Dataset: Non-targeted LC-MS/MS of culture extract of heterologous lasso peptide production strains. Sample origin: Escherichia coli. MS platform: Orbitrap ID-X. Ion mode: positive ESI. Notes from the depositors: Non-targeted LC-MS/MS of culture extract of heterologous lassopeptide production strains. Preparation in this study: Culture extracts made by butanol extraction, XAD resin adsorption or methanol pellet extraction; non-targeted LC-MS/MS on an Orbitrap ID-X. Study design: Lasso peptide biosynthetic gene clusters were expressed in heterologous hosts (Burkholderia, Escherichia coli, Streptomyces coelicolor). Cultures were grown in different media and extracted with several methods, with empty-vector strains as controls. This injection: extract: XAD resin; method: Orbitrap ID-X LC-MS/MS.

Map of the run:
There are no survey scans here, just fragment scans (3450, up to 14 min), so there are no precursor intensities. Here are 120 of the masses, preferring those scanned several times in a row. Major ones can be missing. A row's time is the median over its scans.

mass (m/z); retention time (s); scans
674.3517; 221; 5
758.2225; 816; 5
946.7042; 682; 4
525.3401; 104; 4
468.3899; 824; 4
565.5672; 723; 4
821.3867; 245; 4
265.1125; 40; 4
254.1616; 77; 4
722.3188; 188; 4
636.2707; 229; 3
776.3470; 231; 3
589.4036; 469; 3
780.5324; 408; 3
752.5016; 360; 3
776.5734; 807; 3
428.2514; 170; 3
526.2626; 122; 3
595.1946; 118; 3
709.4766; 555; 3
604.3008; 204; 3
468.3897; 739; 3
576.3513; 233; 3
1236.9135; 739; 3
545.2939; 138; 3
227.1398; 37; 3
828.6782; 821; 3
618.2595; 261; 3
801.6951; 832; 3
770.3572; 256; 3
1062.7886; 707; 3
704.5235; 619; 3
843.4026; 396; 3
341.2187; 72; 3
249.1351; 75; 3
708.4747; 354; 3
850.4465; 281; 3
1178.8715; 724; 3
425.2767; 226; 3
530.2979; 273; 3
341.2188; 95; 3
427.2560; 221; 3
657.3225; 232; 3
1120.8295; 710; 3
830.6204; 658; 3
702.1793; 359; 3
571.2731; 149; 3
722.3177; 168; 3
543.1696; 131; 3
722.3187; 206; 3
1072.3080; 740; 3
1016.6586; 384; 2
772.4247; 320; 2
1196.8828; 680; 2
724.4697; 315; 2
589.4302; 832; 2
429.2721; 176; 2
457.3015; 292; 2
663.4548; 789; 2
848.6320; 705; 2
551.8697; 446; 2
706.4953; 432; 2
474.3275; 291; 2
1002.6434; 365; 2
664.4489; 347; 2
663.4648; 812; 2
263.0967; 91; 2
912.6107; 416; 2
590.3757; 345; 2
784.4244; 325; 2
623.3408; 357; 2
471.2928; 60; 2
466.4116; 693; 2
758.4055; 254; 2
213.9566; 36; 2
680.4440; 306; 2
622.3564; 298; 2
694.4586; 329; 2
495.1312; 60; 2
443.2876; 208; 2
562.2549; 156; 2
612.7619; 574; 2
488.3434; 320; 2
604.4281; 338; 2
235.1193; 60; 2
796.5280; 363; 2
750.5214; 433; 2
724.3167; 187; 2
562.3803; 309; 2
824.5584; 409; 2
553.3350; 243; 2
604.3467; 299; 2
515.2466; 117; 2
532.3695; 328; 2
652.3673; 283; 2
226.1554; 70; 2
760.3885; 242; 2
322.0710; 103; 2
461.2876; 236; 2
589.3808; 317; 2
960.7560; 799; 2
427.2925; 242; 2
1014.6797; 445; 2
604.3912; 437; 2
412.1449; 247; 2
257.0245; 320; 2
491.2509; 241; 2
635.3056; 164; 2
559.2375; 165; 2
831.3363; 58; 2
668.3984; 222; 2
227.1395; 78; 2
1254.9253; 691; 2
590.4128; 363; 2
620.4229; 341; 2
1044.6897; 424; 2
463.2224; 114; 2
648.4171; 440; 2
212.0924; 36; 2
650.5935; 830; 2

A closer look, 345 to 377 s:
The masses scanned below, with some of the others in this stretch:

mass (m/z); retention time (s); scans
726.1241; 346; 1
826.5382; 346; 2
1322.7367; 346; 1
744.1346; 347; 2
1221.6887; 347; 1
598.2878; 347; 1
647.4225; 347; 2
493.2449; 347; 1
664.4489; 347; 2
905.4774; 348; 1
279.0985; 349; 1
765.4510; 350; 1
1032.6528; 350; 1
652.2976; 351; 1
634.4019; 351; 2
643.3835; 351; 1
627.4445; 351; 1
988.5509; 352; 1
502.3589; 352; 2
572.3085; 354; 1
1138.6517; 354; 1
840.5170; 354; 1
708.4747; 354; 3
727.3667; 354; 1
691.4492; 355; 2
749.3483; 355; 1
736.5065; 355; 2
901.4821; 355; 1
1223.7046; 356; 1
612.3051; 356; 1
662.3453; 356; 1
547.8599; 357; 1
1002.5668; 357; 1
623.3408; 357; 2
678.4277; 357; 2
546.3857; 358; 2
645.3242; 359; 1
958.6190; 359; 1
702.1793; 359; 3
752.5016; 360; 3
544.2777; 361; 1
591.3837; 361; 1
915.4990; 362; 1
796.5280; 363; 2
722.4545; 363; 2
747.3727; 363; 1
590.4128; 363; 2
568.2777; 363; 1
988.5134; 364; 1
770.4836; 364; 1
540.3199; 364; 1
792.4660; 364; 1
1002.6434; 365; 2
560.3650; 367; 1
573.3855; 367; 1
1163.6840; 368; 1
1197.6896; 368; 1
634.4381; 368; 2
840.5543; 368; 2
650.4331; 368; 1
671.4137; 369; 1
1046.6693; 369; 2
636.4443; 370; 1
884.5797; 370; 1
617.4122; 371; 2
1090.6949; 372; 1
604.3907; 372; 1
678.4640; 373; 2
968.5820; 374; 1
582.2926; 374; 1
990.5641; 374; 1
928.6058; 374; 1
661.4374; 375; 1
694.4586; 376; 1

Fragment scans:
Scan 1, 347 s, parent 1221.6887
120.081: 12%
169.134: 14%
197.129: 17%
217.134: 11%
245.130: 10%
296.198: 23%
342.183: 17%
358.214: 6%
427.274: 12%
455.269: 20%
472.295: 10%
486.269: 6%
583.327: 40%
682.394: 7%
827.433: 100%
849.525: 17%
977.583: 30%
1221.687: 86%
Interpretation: Best ion formula, uncertain: C60H93N12O15+.
Peak assignments: 1221.687 = C60H93N12O15+ (precursor); 358.214 = C20H28N3O3+; 217.134 = C13H17N2O+; 197.129 = C10H17N2O2+; 169.134 = C9H17N2O+; 120.081 = C8H10N+

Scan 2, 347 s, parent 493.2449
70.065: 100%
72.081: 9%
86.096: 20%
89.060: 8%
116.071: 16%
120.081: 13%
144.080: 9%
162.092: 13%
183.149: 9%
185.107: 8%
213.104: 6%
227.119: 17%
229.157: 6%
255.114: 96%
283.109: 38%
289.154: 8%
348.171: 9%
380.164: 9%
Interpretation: Low-mass fragments fit 144.080 C10H10N+, 120.081 C8H10N+, 116.071 C5H10NO2+, 89.060 C4H9O2+, 86.096 C5H12N+, 72.081 C4H10N+, 70.065 C4H8N+.

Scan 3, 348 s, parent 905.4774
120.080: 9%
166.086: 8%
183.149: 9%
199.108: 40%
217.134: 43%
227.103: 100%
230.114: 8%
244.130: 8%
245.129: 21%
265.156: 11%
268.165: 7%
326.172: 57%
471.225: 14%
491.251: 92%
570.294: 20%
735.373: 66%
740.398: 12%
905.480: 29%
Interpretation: [M+H]+ of C46H64N8O11; a weak lead is CC(NC(=O)C(N)C(C)C)C(=O)N1CCCC1C(=O)NC(Cc1ccccc1)C(=O)N1CCCC1C(=O)NC(CCC(=O)O)C(=O)NC(C(=O)NC(Cc1ccccc1)C(=O)O)C(C)C or something close to it.
Peak assignments: 905.480 = C46H65N8O11+ (precursor); 268.165 = C13H22N3O3+; 265.156 = C14H21N2O3+; 245.129 = C14H17N2O2+; 227.103 = C10H15N2O4+; 217.134 = C13H17N2O+; 199.108 = C9H15N2O3+; 183.149 = C10H19N2O+; 166.086 = C9H12NO2+; 120.080 = C8H10N+
Candidates for C46H64N8O11 [M+H]+, with the chance of each: CC(NC(=O)C(N)C(C)C)C(=O)N1CCCC1C(=O)NC(Cc1ccccc1)C(=O)N1CCCC1C(=O)NC(CCC(=O)O)C(=O)NC(C(=O)NC(Cc1ccccc1)C(=O)O)C(C)C (24%); something else (76%)

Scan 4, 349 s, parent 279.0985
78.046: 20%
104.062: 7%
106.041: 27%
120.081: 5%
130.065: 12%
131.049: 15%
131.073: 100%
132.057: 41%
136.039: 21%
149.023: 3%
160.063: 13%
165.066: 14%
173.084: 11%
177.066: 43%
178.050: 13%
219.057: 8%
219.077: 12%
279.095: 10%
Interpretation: C13H15N2O5+; most likely C13H14N2O5 as [M+H]+. No structure assigned.
Peak assignments: 279.095 = C13H15N2O5+ (precursor); 219.077 = C11H11N2O3+ (loss of C2H4O2); 178.050 = C9H8NO3+; 177.066 = C9H9N2O2+; 173.084 = C11H11NO+•; 165.066 = C8H9N2O2+; 160.063 = C9H8N2O+•; 136.039 = C7H6NO2+; 132.057 = C9H8O+•; 131.073 = C9H9N+•; 131.049 = C9H7O+; 130.065 = C9H8N+; 120.081 = C8H10N+; 106.041 = C7H6O+•; 78.046 = C6H6+•

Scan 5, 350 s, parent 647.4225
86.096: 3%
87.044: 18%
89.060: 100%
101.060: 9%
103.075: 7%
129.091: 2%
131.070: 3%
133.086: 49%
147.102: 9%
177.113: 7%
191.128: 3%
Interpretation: Best ion formula, uncertain: C30H63O14+.
Peak assignments: 177.113 = C8H17O4+; 147.102 = C7H15O3+; 103.075 = C5H11O2+; 101.060 = C5H9O2+; 89.060 = C4H9O2+; 87.044 = C4H7O2+

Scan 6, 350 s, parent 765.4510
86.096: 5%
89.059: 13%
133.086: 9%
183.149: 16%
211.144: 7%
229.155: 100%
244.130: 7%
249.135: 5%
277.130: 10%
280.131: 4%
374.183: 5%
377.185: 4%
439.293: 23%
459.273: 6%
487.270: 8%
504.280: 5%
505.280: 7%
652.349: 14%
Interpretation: Low-mass fragments fit 89.059 C4H9O2+, 86.096 C5H12N+.

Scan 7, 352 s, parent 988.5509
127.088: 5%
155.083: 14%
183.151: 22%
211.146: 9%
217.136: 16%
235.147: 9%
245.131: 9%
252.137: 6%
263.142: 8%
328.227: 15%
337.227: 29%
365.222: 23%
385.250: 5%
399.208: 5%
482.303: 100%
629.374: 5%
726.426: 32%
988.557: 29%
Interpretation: C51H74N9O11+; most likely C51H73N9O11 as [M+H]+. No structure assigned.
Peak assignments: 988.557 = C51H74N9O11+ (precursor); 385.250 = C23H33N2O3+; 365.222 = C23H29N2O2+; 337.227 = C22H29N2O+; 328.227 = C21H30NO2+

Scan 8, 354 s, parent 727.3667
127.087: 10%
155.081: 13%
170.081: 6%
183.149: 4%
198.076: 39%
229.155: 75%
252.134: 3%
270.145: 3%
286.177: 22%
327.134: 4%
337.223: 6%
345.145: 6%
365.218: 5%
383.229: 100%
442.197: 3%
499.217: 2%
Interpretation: Low-mass fragments fit 170.081 C8H12NO3+, 155.081 C7H11N2O2+, 127.087 C6H11N2O+.

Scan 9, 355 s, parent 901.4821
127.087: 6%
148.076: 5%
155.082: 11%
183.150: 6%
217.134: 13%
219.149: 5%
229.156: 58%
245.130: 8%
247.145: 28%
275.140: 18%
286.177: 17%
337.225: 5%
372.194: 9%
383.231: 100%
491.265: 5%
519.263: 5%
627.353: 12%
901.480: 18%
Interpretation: C47H65N8O10+; most likely C47H64N8O10 as [M+H]+. No structure assigned. A better scan would help confirm this.
Peak assignments: 901.480 = C47H65N8O10+ (precursor); 383.231 = C19H27N8O+; 275.140 = C15H19N2O3+; 247.145 = C14H19N2O2+; 229.156 = C11H21N2O3+; 219.149 = C13H19N2O+; 217.134 = C13H17N2O+; 183.150 = C10H19N2O+; 155.082 = C7H11N2O2+; 148.076 = C9H10NO+; 127.087 = C6H11N2O+

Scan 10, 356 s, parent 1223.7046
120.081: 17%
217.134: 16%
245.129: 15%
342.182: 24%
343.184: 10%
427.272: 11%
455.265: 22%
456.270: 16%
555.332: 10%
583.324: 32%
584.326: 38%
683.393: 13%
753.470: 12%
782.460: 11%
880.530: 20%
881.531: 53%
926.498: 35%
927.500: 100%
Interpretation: Low-mass fragments fit 120.081 C8H10N+.

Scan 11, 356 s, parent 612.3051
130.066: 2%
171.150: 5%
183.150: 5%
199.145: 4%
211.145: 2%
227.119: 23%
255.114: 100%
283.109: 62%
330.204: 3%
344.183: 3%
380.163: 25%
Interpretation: Best ion formula, uncertain: C31H42N5O8+. Another ion of the same compound would help confirm this.
Peak assignments: 380.163 = C23H24O5+•; 283.109 = C19H13N3+•; 255.114 = C15H15N2O2+; 227.119 = C14H15N2O+; 183.150 = C10H19N2O+; 171.150 = C9H19N2O+

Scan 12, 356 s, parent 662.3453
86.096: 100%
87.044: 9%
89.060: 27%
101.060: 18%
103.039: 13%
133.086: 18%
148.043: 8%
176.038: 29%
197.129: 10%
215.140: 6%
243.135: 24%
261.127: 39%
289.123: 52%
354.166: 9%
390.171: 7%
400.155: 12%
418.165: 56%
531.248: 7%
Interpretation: Low-mass fragments fit 103.039 C4H7O3+, 101.060 C5H9O2+, 89.060 C4H9O2+, 87.044 C4H7O2+, 86.096 C5H12N+.

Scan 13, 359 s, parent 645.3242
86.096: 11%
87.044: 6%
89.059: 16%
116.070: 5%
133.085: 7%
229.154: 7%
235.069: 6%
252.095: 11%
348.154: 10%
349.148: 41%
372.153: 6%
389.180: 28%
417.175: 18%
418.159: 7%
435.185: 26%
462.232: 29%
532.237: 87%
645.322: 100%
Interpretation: C29H46N6NaO9+; most likely C29H46N6O9 as [M+Na]+. No structure assigned.
Peak assignments: 645.322 = C29H46N6NaO9+ (precursor); 532.237 = C23H35N5NaO8+; 462.232 = C20H33N5NaO6+; 235.069 = C9H12N2NaO4+; 229.154 = C11H21N2O3+; 116.070 = C5H10NO2+; 89.059 = C4H9O2+; 87.044 = C4H7O2+; 86.096 = C5H12N+

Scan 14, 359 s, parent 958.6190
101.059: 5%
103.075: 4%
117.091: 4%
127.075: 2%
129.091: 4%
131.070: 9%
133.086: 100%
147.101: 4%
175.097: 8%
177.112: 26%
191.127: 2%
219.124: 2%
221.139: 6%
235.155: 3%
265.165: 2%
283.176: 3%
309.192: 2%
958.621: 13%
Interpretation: Low-mass fragments fit 131.070 C6H11O3+.

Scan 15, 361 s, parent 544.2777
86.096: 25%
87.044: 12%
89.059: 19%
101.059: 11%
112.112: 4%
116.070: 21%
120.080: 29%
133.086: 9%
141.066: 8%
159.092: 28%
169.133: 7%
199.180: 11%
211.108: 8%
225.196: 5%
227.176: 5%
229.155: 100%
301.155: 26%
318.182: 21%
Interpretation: Best ion formula, uncertain: C27H38N5O7+.
Peak assignments: 318.182 = C17H24N3O3+; 301.155 = C17H21N2O3+; 229.155 = C11H21N2O3+; 227.176 = C12H23N2O2+; 225.196 = C13H25N2O+; 211.108 = C10H15N2O3+; 199.180 = C11H23N2O+; 169.133 = C9H17N2O+; 159.092 = C10H11N2+; 141.066 = C6H9N2O2+; 120.080 = C8H10N+; 116.070 = C5H10NO2+; 101.059 = C5H9O2+; 87.044 = C4H7O2+; 86.096 = C5H12N+

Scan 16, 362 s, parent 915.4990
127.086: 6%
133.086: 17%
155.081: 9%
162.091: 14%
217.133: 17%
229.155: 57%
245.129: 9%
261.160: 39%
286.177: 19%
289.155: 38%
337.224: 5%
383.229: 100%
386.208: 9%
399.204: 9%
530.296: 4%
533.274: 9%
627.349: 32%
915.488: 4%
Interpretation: C48H67N8O10+; most likely C48H66N8O10 as [M+H]+. No structure assigned.
Peak assignments: 915.488 = C48H67N8O10+ (precursor); 289.155 = C16H21N2O3+; 261.160 = C15H21N2O2+; 245.129 = C14H17N2O2+; 229.155 = C11H21N2O3+; 217.133 = C13H17N2O+; 162.091 = C10H12NO+; 155.081 = C7H11N2O2+; 127.086 = C6H11N2O+

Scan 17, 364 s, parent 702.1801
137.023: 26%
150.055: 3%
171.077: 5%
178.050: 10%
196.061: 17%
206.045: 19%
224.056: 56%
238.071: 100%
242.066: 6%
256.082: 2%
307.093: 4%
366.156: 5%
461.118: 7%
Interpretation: C31H32N3O16+; most likely C31H31N3O16 as [M+H]+. No structure assigned.
Peak assignments: 461.118 = C21H21N2O10+; 366.156 = C18H24NO7+; 307.093 = C14H15N2O6+; 242.066 = C10H12NO6+; 238.071 = C11H12NO5+; 224.056 = C10H10NO5+; 206.045 = C10H8NO4+; 196.061 = C9H10NO4+; 178.050 = C9H8NO3+; 171.077 = C7H11N2O3+; 137.023 = C7H5O3+
Candidates for C31H31N3O16 [M+H]+, with the chance of each: COC(=O)C(COC(=O)C(COC(=O)C(CO)NC(=O)c1cccc(O)c1O)NC(=O)c1cccc(O)c1O)NC(=O)c1cccc(O)c1O (in silico) (22%); something else (78%)

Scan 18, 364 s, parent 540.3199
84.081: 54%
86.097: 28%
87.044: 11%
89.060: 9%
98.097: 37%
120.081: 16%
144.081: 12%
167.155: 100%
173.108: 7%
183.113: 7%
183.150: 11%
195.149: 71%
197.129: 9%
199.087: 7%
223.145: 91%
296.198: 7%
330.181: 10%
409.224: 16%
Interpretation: Best ion formula, uncertain: C29H42N5O5+.
Peak assignments: 409.224 = C23H29N4O3+; 330.181 = C18H24N3O3+; 296.198 = C15H26N3O3+; 223.145 = C12H19N2O2+; 199.087 = C12H11N2O+; 197.129 = C10H17N2O2+; 195.149 = C11H19N2O+; 183.150 = C10H19N2O+; 183.113 = C9H15N2O2+; 173.108 = C11H13N2+; 167.155 = C10H19N2+; 144.081 = C10H10N+; 120.081 = C8H10N+; 98.097 = C6H12N+; 87.044 = C4H7O2+; 86.097 = C5H12N+; 84.081 = C5H10N+

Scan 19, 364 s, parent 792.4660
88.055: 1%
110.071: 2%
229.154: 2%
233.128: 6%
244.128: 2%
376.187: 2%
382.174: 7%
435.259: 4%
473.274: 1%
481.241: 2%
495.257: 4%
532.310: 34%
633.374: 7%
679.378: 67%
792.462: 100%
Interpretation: C40H63N7NaO8+; most likely C40H63N7O8 as [M+Na]+. No structure assigned. Class: Polypeptides.
Peak assignments: 792.462 = C40H63N7NaO8+ (precursor); 679.378 = C34H52N6NaO7+; 233.128 = C13H17N2O2+

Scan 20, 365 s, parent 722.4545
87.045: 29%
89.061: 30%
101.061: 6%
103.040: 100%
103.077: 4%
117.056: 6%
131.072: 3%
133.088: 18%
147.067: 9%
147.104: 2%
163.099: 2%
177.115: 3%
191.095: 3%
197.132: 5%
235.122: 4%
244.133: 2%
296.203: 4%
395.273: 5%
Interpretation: C32H68NO16+; most likely C32H64O16 as [M+NH4]+. No structure assigned.

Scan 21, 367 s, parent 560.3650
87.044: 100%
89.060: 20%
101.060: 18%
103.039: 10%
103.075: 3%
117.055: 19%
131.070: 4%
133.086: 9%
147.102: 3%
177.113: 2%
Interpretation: C25H54NO12+; most likely C25H50O12 as [M+NH4]+. No structure assigned.
Peak assignments: 117.055 = C5H9O3+; 103.039 = C4H7O3+; 101.060 = C5H9O2+; 89.060 = C4H9O2+; 87.044 = C4H7O2+
Candidates for C25H50O12 [M+NH4]+, with the chance of each: COCCOCCOCCOCCOCCOCCOCCOCCOCCOCC(=O)OC(C)(C)C (23%); CC(C)(C)OC(=O)CCOCCOCCOCCOCCOCCOCCOCCOCCOCCO (17%); COC(=O)CCOCCOCCOCCOCCOCCOCCOCCOCCOCCOC(C)C (6%); something else (54%)

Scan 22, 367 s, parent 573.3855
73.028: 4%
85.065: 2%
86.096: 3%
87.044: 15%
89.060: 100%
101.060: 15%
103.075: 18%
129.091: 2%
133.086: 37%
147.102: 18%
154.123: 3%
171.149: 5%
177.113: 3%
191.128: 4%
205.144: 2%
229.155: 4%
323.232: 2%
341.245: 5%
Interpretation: C27H57O12+; most likely C27H56O12 as [M+H]+. No structure assigned.
Peak assignments: 147.102 = C7H15O3+; 103.075 = C5H11O2+; 101.060 = C5H9O2+; 89.060 = C4H9O2+; 87.044 = C4H7O2+

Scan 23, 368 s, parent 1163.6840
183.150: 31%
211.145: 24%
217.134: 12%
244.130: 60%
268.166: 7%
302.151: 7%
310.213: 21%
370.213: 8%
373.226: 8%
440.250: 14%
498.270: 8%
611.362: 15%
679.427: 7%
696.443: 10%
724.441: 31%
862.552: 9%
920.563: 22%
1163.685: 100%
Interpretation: No confident match or formula.

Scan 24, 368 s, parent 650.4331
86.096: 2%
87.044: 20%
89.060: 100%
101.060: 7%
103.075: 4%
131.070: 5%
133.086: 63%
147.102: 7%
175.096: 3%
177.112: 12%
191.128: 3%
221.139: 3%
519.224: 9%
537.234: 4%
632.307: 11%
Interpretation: C29H64NO14+; most likely C29H60O14 as [M+NH4]+. No structure assigned.
Peak assignments: 177.112 = C8H17O4+; 147.102 = C7H15O3+; 131.070 = C6H11O3+; 103.075 = C5H11O2+; 101.060 = C5H9O2+; 89.060 = C4H9O2+; 87.044 = C4H7O2+

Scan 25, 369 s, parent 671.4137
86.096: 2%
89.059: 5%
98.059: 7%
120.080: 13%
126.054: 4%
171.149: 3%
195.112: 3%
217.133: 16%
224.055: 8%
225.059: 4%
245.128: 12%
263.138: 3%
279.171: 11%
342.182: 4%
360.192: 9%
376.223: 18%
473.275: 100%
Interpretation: [M+H]+ of C35H54N6O7; a weak lead is CC(C)CC(NC(=O)C(Cc1ccccc1)NC(=O)C1CCCN1C(=O)C1CCCN1C(=O)C(NC(=O)C(N)C(C)C)C(C)C)C(=O)O or something close to it.
Peak assignments: 473.275 = C25H37N4O5+; 376.223 = C20H30N3O4+; 360.192 = C19H26N3O4+; 342.182 = C19H24N3O3+; 279.171 = C15H23N2O3+; 245.128 = C14H17N2O2+; 224.055 = C10H10NO5+; 217.133 = C13H17N2O+; 126.054 = C6H8NO2+; 120.080 = C8H10N+; 98.059 = C5H8NO+
Candidates for C35H54N6O7 [M+H]+, with the chance of each: CC(C)CC(NC(=O)C(Cc1ccccc1)NC(=O)C1CCCN1C(=O)C1CCCN1C(=O)C(NC(=O)C(N)C(C)C)C(C)C)C(=O)O (47%); CCC(C)C(NC(=O)C(Cc1ccccc1)NC(=O)C1CCCN1C(=O)C1CCCN1C(=O)C(NC(=O)C(N)C(C)C)C(C)C)C(=O)O (in silico) (3%); something else (50%)

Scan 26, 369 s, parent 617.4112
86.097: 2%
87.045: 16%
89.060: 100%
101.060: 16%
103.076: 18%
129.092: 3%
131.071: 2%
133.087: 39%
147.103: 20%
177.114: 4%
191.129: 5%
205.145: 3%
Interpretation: Ion formula C29H61O13+; adduct and structure open. Another ion of the same compound would help confirm this.
Peak assignments: 103.076 = C5H11O2+; 101.060 = C5H9O2+; 89.060 = C4H9O2+; 87.045 = C4H7O2+

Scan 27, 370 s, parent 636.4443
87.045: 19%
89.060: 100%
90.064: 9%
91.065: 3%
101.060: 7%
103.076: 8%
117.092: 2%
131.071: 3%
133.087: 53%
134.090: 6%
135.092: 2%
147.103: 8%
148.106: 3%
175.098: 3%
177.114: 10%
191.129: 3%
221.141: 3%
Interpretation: C29H64NO13+; most likely C29H60O13 as [M+NH4]+. No structure assigned. What was isolated is the M+2 isotope of that ion.

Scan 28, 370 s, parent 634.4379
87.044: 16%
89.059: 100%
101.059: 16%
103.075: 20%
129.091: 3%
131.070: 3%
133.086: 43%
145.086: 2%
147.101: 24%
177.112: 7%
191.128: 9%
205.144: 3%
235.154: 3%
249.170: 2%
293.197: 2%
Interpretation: C29H64NO13+; most likely C29H60O13 as [M+NH4]+. No structure assigned.
Peak assignments: 191.128 = C9H19O4+; 177.112 = C8H17O4+; 147.101 = C7H15O3+; 103.075 = C5H11O2+; 101.059 = C5H9O2+; 89.059 = C4H9O2+; 87.044 = C4H7O2+

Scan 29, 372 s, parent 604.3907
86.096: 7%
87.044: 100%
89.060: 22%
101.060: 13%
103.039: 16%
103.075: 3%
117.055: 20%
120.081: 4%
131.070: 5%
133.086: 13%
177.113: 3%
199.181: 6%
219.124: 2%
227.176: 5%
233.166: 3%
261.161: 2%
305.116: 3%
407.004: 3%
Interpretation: C27H58NO13+; most likely C27H54O13 as [M+NH4]+. No structure assigned.
Peak assignments: 131.070 = C6H11O3+; 117.055 = C5H9O3+; 103.039 = C4H7O3+; 101.060 = C5H9O2+; 89.060 = C4H9O2+; 87.044 = C4H7O2+
Candidates for C27H54O13 [M+NH4]+, with the chance of each: COC(=O)CCOCCOCCOCCOCCOCCOCCOCCOCCOCCOCCOC(C)C (18%); COCCOCCOCCOCCOCCOCCOCCOCCOCCOCCOCC(=O)OC(C)(C)C (16%); something else (66%)

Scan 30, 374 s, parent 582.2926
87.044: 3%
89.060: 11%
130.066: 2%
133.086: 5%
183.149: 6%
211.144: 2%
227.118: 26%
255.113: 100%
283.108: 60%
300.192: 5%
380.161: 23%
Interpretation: Best ion formula, uncertain: C29H44NO11+. A better scan would help confirm this. Some main peaks are unassigned, so the spectrum may be mixed.

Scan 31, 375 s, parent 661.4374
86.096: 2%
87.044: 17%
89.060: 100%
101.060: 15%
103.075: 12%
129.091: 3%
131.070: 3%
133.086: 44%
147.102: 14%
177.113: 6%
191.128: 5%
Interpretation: Ion formula C31H65O14+; adduct and structure open. Another ion of the same compound would help confirm this.
Peak assignments: 191.128 = C9H19O4+; 177.113 = C8H17O4+; 147.102 = C7H15O3+; 103.075 = C5H11O2+; 101.060 = C5H9O2+; 89.060 = C4H9O2+; 87.044 = C4H7O2+

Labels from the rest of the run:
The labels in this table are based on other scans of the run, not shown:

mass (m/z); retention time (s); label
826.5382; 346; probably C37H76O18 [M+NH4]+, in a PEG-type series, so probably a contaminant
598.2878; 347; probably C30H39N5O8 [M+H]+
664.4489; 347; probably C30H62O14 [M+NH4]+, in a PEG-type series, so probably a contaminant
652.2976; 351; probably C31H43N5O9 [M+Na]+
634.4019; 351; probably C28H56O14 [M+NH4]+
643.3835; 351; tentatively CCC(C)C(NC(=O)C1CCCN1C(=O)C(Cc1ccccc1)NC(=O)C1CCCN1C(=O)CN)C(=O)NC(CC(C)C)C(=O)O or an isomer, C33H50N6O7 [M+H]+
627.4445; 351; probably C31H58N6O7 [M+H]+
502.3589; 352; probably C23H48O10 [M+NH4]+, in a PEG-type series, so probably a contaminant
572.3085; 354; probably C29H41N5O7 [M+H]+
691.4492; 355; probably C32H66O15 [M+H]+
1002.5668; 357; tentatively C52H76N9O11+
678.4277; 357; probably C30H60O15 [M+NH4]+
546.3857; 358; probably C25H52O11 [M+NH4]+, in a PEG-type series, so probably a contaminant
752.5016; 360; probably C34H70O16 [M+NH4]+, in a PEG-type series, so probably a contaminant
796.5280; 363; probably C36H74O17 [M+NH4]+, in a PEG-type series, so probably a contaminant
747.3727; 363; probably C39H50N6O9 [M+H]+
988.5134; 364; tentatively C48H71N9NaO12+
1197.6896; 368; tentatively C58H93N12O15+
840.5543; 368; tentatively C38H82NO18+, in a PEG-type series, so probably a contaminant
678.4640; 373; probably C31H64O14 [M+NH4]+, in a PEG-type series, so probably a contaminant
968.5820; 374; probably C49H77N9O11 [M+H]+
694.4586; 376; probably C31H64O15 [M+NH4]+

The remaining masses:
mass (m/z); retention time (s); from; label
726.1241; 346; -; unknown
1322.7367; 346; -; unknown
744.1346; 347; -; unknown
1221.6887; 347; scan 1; tentatively C60H93N12O15+
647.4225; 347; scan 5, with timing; probably [M+H]+ of the molecule that gives 664.4489 (C30H62O14), in a PEG-type series, so probably a contaminant
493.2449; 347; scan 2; unknown
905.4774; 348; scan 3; tentatively CC(NC(=O)C(N)C(C)C)C(=O)N1CCCC1C(=O)NC(Cc1ccccc1)C(=O)N1CCCC1C(=O)NC(CCC(=O)O)C(=O)NC(C(=O)NC(Cc1ccccc1)C(=O)O)C(C)C or an isomer, C46H64N8O11 [M+H]+
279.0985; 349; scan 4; probably C13H14N2O5 [M+H]+
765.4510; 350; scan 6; unknown
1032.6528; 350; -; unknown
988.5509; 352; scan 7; probably C51H73N9O11 [M+H]+
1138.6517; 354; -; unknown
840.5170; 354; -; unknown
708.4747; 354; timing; probably [M+NH4]+ of the molecule that gives 691.4492 (C32H66O15)
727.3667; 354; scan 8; unknown
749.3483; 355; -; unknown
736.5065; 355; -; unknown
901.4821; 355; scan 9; probably C47H64N8O10 [M+H]+
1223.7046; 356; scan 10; unknown
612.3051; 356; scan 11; tentatively C31H42N5O8+
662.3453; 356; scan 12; unknown
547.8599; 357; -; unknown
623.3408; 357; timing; probably [M+H]+ of the molecule that gives 645.3242 (C29H46N6O9)
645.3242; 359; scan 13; probably C29H46N6O9 [M+Na]+
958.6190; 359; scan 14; unknown
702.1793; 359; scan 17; probably C31H31N3O16 [M+H]+
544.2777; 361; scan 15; tentatively C27H38N5O7+
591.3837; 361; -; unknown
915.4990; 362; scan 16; probably C48H66N8O10 [M+H]+
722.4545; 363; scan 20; probably C32H64O16 [M+NH4]+
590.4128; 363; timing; probably [M+NH4]+ of the molecule that gives 573.3855 (C27H56O12)
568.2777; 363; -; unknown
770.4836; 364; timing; probably [M+H]+ of the molecule that gives 792.4660 (C40H63N7O8)
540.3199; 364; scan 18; tentatively C29H42N5O5+
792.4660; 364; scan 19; probably C40H63N7O8 [M+Na]+
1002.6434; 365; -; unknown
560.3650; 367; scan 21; probably C25H50O12 [M+NH4]+, in a PEG-type series, so probably a contaminant
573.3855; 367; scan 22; probably C27H56O12 [M+H]+
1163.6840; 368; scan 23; unknown
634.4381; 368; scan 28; probably C29H60O13 [M+NH4]+, in a PEG-type series, so probably a contaminant
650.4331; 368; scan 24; probably C29H60O14 [M+NH4]+
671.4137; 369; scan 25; tentatively CC(C)CC(NC(=O)C(Cc1ccccc1)NC(=O)C1CCCN1C(=O)C1CCCN1C(=O)C(NC(=O)C(N)C(C)C)C(C)C)C(=O)O or an isomer, C35H54N6O7 [M+H]+
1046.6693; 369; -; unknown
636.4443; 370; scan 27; perhaps an isotope peak of C29H64NO13+
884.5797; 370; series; probably a PEG-type polymer or detergent, in a series 44.026 Da apart in neutral mass
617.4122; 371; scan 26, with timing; probably [M+H]+ of the molecule that gives 634.4381 (C29H60O13), in a PEG-type series, so probably a contaminant
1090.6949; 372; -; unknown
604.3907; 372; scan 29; probably C27H54O13 [M+NH4]+, in a PEG-type series, so probably a contaminant
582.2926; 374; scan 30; tentatively C29H44NO11+ (the spectrum may be mixed)
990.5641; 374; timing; probably [M+Na]+ of the molecule that gives 968.5820 (C49H77N9O11)
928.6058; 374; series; probably a PEG-type polymer or detergent, in a series 44.026 Da apart in neutral mass
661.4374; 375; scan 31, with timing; probably [M+H]+ of the molecule that gives 678.4640 (C31H64O14), in a PEG-type series, so probably a contaminant

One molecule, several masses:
- At 347 s, 2 masses probably come from one molecule, C30H62O14, in a PEG-type series, so probably a contaminant: 664.4489 [M+NH4]+ and 647.4225 [M+H]+.
- At 355 s, 2 masses probably come from one molecule, C32H66O15: 691.4492 [M+H]+ and 708.4747 [M+NH4]+.
- At 359 s, 2 masses probably come from one molecule, C29H46N6O9: 645.3242 [M+Na]+ and 623.3408 [M+H]+.
- At 364 s, 2 masses probably come from one molecule, C40H63N7O8: 792.4660 [M+Na]+ and 770.4836 [M+H]+.
- At 367 s, 2 masses probably come from one molecule, C27H56O12: 573.3855 [M+H]+ and 590.4128 [M+NH4]+.
- At 368 s, 2 masses probably come from one molecule, C29H60O13, in a PEG-type series, so probably a contaminant: 634.4381 [M+NH4]+ and 617.4122 [M+H]+.
- At 373 s, 2 masses probably come from one molecule, C31H64O14, in a PEG-type series, so probably a contaminant: 678.4640 [M+NH4]+ and 661.4374 [M+H]+.
- At 374 s, 2 masses probably come from one molecule, C49H77N9O11: 968.5820 [M+H]+ and 990.5641 [M+Na]+.